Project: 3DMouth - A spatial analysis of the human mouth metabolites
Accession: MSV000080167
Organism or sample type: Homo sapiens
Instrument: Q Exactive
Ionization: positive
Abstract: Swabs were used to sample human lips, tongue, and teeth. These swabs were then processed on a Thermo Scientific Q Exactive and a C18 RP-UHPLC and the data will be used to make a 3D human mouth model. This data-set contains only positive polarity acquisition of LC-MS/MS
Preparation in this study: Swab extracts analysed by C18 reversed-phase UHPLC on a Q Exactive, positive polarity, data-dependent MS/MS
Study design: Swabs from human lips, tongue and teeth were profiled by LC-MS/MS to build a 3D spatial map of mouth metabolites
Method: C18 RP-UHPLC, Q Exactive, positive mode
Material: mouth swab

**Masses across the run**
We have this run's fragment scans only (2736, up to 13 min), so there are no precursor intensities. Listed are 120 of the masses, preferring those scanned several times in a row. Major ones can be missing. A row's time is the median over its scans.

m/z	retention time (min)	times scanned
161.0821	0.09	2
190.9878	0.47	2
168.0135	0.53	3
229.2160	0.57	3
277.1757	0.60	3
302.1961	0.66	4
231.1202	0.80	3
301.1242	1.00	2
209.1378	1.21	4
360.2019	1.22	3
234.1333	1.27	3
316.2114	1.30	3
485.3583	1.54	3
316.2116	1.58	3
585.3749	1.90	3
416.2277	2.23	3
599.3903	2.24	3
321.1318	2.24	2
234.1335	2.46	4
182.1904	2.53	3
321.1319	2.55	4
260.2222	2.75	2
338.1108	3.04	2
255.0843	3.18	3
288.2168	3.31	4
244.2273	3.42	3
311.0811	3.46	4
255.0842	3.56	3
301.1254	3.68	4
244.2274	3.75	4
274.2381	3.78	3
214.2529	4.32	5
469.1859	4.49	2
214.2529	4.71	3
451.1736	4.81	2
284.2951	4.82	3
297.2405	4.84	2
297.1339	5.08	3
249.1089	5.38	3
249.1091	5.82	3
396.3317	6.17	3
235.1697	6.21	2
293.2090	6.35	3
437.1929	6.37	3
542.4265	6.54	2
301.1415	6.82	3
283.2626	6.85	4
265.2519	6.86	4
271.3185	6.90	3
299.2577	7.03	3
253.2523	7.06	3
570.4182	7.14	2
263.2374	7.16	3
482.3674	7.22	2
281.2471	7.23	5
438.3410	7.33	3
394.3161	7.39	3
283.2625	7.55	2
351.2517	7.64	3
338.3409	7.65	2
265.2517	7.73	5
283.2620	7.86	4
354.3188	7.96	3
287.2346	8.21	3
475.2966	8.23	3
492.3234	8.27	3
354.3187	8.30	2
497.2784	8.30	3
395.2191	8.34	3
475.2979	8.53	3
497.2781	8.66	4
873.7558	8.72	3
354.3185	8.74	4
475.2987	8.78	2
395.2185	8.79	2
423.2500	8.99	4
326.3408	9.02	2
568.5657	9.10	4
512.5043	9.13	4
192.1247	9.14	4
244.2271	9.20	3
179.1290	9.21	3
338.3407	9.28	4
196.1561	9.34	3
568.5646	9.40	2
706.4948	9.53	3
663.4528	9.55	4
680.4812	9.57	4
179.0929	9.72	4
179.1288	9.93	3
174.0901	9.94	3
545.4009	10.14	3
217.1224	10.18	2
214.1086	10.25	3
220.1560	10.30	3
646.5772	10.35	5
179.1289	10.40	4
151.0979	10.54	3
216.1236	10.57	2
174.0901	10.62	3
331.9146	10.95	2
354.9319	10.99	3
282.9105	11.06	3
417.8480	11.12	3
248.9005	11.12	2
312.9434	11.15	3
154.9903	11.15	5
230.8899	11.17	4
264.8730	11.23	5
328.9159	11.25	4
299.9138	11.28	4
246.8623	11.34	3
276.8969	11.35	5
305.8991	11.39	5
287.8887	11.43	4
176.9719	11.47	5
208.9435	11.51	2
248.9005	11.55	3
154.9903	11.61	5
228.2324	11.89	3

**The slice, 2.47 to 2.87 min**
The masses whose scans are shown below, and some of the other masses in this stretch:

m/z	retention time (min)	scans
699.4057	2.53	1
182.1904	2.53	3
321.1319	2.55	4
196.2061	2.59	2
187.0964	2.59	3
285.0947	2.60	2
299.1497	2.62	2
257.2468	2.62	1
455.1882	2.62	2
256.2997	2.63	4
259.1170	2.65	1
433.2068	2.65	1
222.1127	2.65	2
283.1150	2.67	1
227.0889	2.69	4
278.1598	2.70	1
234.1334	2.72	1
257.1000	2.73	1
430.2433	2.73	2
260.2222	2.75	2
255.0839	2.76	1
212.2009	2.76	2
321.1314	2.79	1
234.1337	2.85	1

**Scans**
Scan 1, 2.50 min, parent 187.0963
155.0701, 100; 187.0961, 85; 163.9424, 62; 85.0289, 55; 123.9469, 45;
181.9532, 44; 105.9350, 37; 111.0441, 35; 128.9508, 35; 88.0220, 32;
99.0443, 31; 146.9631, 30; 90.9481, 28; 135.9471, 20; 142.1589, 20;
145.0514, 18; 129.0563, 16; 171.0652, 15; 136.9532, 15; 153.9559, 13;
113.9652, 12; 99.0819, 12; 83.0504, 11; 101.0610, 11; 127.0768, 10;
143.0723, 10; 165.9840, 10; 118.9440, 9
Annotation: Ion formula probably C9H15O4+.

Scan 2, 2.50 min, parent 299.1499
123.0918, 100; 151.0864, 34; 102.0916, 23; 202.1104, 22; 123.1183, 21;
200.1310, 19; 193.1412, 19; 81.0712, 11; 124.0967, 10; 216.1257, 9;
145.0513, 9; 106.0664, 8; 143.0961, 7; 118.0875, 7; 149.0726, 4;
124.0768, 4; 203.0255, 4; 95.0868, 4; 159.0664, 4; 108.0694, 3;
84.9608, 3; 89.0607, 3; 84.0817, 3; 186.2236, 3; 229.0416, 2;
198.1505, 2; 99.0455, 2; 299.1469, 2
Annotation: Losses from the precursor: C6H8O6 to 123.1183. Small ions: 123.1183 C9H15+, 118.0875 C5H12NO2+, 81.0712 C6H9+. Tentative formulas, best first: C16H19N4O2+, score 0.30.

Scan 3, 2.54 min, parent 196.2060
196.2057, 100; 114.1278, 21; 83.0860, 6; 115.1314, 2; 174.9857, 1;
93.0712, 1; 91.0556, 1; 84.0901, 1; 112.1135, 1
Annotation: [M+H]+ of C13H25N, probably N,N-Dicyclohexylmethylamine, CN(C1CCCCC1)C1CCCCC1.
Peak formulas, by exact mass: m/z 83.0860 C6H11+ (piece *C1CCCCC1); m/z 114.1278 C7H16N+ (piece *N(C)C1CCCCC1); m/z 196.2057 precursor
Candidates for C13H25N [M+H]+, with the chance of each: N,N-Dicyclohexylmethylamine, CN(C1CCCCC1)C1CCCCC1 (88%); N-hept-6-enylcyclohexanamine, C=CCCCCCNC1CCCCC1 (5%); not listed (7%)

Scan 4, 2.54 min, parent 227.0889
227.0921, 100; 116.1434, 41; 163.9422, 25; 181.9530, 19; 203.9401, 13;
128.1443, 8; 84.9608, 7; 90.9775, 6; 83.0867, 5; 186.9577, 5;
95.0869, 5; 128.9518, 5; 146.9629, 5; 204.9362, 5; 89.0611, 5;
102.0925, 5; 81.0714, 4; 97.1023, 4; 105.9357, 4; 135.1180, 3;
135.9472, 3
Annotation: Reads as inorganic or metal-containing ion. This scan alone may not settle the call.

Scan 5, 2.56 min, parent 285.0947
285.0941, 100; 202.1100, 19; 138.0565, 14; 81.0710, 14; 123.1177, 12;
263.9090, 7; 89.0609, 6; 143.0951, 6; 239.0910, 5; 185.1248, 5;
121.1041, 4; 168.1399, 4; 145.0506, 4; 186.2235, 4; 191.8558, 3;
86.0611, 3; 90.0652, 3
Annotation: Ion formula probably C11H18NaO7+. Another ion of the same compound would help confirm this.

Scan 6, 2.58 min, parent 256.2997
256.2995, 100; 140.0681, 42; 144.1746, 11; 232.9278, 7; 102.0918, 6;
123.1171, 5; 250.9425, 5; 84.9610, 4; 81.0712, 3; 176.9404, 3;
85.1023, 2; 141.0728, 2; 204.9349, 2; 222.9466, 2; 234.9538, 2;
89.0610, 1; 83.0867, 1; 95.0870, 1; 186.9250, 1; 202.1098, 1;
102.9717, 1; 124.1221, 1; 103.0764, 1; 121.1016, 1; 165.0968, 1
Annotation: Ion formula probably C17H38N+. This spectrum alone may not be enough to confirm it.

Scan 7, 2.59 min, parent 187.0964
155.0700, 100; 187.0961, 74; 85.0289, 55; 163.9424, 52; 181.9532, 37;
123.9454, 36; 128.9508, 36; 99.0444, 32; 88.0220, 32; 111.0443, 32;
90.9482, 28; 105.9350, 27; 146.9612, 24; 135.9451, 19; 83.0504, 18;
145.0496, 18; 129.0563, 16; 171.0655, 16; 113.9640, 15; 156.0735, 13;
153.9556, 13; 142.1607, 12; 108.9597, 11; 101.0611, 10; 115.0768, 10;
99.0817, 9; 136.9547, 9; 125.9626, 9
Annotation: Ion formula probably C9H15O4+.

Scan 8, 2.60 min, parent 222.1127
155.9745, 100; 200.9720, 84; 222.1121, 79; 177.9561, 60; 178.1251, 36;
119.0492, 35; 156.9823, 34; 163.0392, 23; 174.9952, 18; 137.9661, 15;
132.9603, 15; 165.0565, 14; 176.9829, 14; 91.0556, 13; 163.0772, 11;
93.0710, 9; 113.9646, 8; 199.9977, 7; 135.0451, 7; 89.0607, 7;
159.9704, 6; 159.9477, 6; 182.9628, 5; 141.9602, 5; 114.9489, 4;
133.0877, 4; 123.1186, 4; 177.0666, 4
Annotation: Ion formula C12H16NO3+; adduct and structure open. Much of the strong signal is not assigned to this ion.

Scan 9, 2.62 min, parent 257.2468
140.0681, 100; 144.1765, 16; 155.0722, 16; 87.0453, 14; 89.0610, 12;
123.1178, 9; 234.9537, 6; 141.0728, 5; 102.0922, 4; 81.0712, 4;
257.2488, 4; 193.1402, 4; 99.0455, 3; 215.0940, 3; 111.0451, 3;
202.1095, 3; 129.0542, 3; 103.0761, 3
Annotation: Small ions: 89.0610 C4H9O2+, 87.0453 C4H7O2+.

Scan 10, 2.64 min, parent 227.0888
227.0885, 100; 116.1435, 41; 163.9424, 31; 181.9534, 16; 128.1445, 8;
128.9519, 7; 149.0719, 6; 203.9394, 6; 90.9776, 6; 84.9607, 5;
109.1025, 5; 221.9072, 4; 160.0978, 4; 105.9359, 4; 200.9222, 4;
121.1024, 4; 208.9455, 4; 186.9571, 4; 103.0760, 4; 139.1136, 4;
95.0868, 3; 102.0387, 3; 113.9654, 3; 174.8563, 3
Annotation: Reads as inorganic or metal-containing ion. This scan alone may not settle the call.

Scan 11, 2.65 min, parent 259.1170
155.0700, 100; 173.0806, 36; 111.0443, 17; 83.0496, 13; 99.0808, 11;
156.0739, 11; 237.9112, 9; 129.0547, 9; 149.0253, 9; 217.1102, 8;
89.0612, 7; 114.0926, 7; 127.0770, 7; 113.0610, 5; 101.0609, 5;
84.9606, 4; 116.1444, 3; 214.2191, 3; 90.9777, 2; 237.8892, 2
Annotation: Tentative formulas, best first: C12H19O6+, score 0.62. If right, neutral C12H18O6, [M+H]+. Under C12H19O6+: assigned product ions: 217.1102 C10H17O5+, 173.0806 C8H13O4+, 155.0700 C8H11O3+, 129.0547 C6H9O3+, 127.0770 C7H11O2+, 113.0610 C6H9O2+, 111.0443 C6H7O2+, 101.0609 C5H9O2+, 99.0808 C6H11O+, 89.0612 C4H9O2+, 83.0496 C5H7O+.

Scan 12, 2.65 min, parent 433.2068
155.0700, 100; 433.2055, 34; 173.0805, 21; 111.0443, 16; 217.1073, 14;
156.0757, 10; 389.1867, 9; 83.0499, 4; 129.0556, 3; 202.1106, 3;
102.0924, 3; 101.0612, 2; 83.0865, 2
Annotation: [M+H]+ of C20H32O10; best candidate, uncertain: 1,4,7,14,17,20-hexaoxacyclohexacosane-8,13,21,26-tetrone, O=C1CCCCC(=O)OCCOCCOC(=O)CCCCC(=O)OCCOCCO1. Likely class: Carboxylic acids and derivatives.
Peak formulas, by exact mass: m/z 111.0443 C6H7O2+; m/z 155.0700 C8H11O3+; m/z 173.0805 C8H13O4+; m/z 217.1073 C10H17O5+; m/z 433.2055 precursor
Candidates for C20H32O10 [M+H]+, with the chance of each: 1,4,7,14,17,20-hexaoxacyclohexacosane-8,13,21,26-tetrone, O=C1CCCCC(=O)OCCOCCOC(=O)CCCCC(=O)OCCOCCO1 (66%); not listed (34%)

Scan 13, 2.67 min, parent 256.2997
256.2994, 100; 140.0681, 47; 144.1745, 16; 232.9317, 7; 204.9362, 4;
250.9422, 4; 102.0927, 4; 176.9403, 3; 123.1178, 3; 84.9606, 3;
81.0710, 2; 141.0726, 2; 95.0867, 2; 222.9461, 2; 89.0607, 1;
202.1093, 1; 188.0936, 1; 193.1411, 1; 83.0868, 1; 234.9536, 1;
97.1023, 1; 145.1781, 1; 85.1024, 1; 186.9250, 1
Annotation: Ion formula probably C17H38N+. This spectrum alone may not be enough to confirm it.

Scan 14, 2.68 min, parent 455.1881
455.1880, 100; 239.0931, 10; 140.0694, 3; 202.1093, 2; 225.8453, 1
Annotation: Ion formula probably C20H32NaO10+. Another ion of the same compound would help confirm this.
Peak formulas, by exact mass: m/z 239.0931 C12H15O5+; m/z 455.1880 precursor

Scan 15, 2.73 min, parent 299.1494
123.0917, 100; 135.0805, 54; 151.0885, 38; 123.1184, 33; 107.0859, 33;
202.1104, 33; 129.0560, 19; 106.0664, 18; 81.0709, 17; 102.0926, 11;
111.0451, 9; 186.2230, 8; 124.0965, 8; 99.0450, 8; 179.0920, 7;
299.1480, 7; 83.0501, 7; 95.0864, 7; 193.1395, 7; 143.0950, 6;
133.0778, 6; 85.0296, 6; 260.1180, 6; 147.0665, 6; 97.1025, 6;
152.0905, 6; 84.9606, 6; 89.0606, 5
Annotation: Ion formula probably C13H24NaO6+. Another ion of the same compound would help confirm this.

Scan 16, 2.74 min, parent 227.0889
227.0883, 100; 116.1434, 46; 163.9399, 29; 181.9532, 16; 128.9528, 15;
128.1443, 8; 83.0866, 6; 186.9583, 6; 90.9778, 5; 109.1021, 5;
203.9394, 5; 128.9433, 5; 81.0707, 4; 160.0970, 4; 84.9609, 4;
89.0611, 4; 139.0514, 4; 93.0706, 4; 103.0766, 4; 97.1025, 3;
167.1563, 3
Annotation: Reads as inorganic or metal-containing ion. This scan alone may not settle the call.

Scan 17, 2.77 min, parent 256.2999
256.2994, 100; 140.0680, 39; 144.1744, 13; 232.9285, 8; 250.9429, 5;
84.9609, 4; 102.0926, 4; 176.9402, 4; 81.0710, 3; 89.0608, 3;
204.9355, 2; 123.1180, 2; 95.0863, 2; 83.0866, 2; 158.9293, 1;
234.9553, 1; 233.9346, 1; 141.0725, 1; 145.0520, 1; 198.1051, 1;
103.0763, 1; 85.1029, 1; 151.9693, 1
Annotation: Ion formula probably C17H38N+. This spectrum alone may not be enough to confirm it.

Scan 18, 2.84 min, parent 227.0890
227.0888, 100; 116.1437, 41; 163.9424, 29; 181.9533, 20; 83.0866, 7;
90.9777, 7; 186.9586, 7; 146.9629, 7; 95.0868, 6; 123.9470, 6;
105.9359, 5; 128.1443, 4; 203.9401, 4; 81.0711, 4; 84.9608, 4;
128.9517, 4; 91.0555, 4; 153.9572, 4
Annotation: Reads as inorganic or metal-containing ion. This scan alone may not settle the call.

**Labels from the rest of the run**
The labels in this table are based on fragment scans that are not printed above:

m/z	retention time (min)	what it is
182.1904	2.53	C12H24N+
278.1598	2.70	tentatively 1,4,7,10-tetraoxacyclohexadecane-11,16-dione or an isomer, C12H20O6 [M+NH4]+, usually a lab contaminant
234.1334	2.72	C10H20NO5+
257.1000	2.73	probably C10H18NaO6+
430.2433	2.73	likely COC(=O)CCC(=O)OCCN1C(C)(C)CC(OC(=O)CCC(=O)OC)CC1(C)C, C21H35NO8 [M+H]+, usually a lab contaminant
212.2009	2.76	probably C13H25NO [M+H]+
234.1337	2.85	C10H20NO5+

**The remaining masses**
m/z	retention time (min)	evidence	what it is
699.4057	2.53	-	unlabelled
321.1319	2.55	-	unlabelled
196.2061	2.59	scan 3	likely N,N-Dicyclohexylmethylamine, C13H25N [M+H]+, usually a lab contaminant
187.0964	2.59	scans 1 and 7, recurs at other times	tentatively C9H15O4+ (perhaps background, or a peak's tail)
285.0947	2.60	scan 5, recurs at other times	tentatively C11H18NaO7+ (perhaps background, or a peak's tail)
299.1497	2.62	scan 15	tentatively C13H24NaO6+
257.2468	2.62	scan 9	unlabelled
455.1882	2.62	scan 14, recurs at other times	tentatively C20H32NaO10+ (perhaps background, or a peak's tail)
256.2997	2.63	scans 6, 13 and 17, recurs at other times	tentatively C17H38N+ (perhaps background, or a peak's tail)
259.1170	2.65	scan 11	unlabelled
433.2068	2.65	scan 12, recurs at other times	tentatively 1,4,7,14,17,20-hexaoxacyclohexacosane-8,13,21,26-tetrone, C20H32O10 [M+H]+, usually a lab contaminant (perhaps background, or a peak's tail)
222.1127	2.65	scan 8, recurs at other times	probably C12H16NO3+ (the spectrum may be mixed) (perhaps background, or a peak's tail)
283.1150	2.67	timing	probably [M+Na]+ of the molecule that gives 278.1598 (tentatively 1,4,7,10-tetraoxacyclohexadecane-11,16-dione or an isomer), usually a lab contaminant
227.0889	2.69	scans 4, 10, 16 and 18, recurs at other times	probably an inorganic or metal-containing ion (perhaps background, or a peak's tail)
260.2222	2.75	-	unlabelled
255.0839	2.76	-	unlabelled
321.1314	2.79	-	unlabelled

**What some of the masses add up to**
- At 2.70 min, 2 masses probably come from one molecule, tentatively 1,4,7,10-tetraoxacyclohexadecane-11,16-dione or an isomer (C12H20O6), usually a lab contaminant: 278.1598 [M+NH4]+ and 283.1150 [M+Na]+.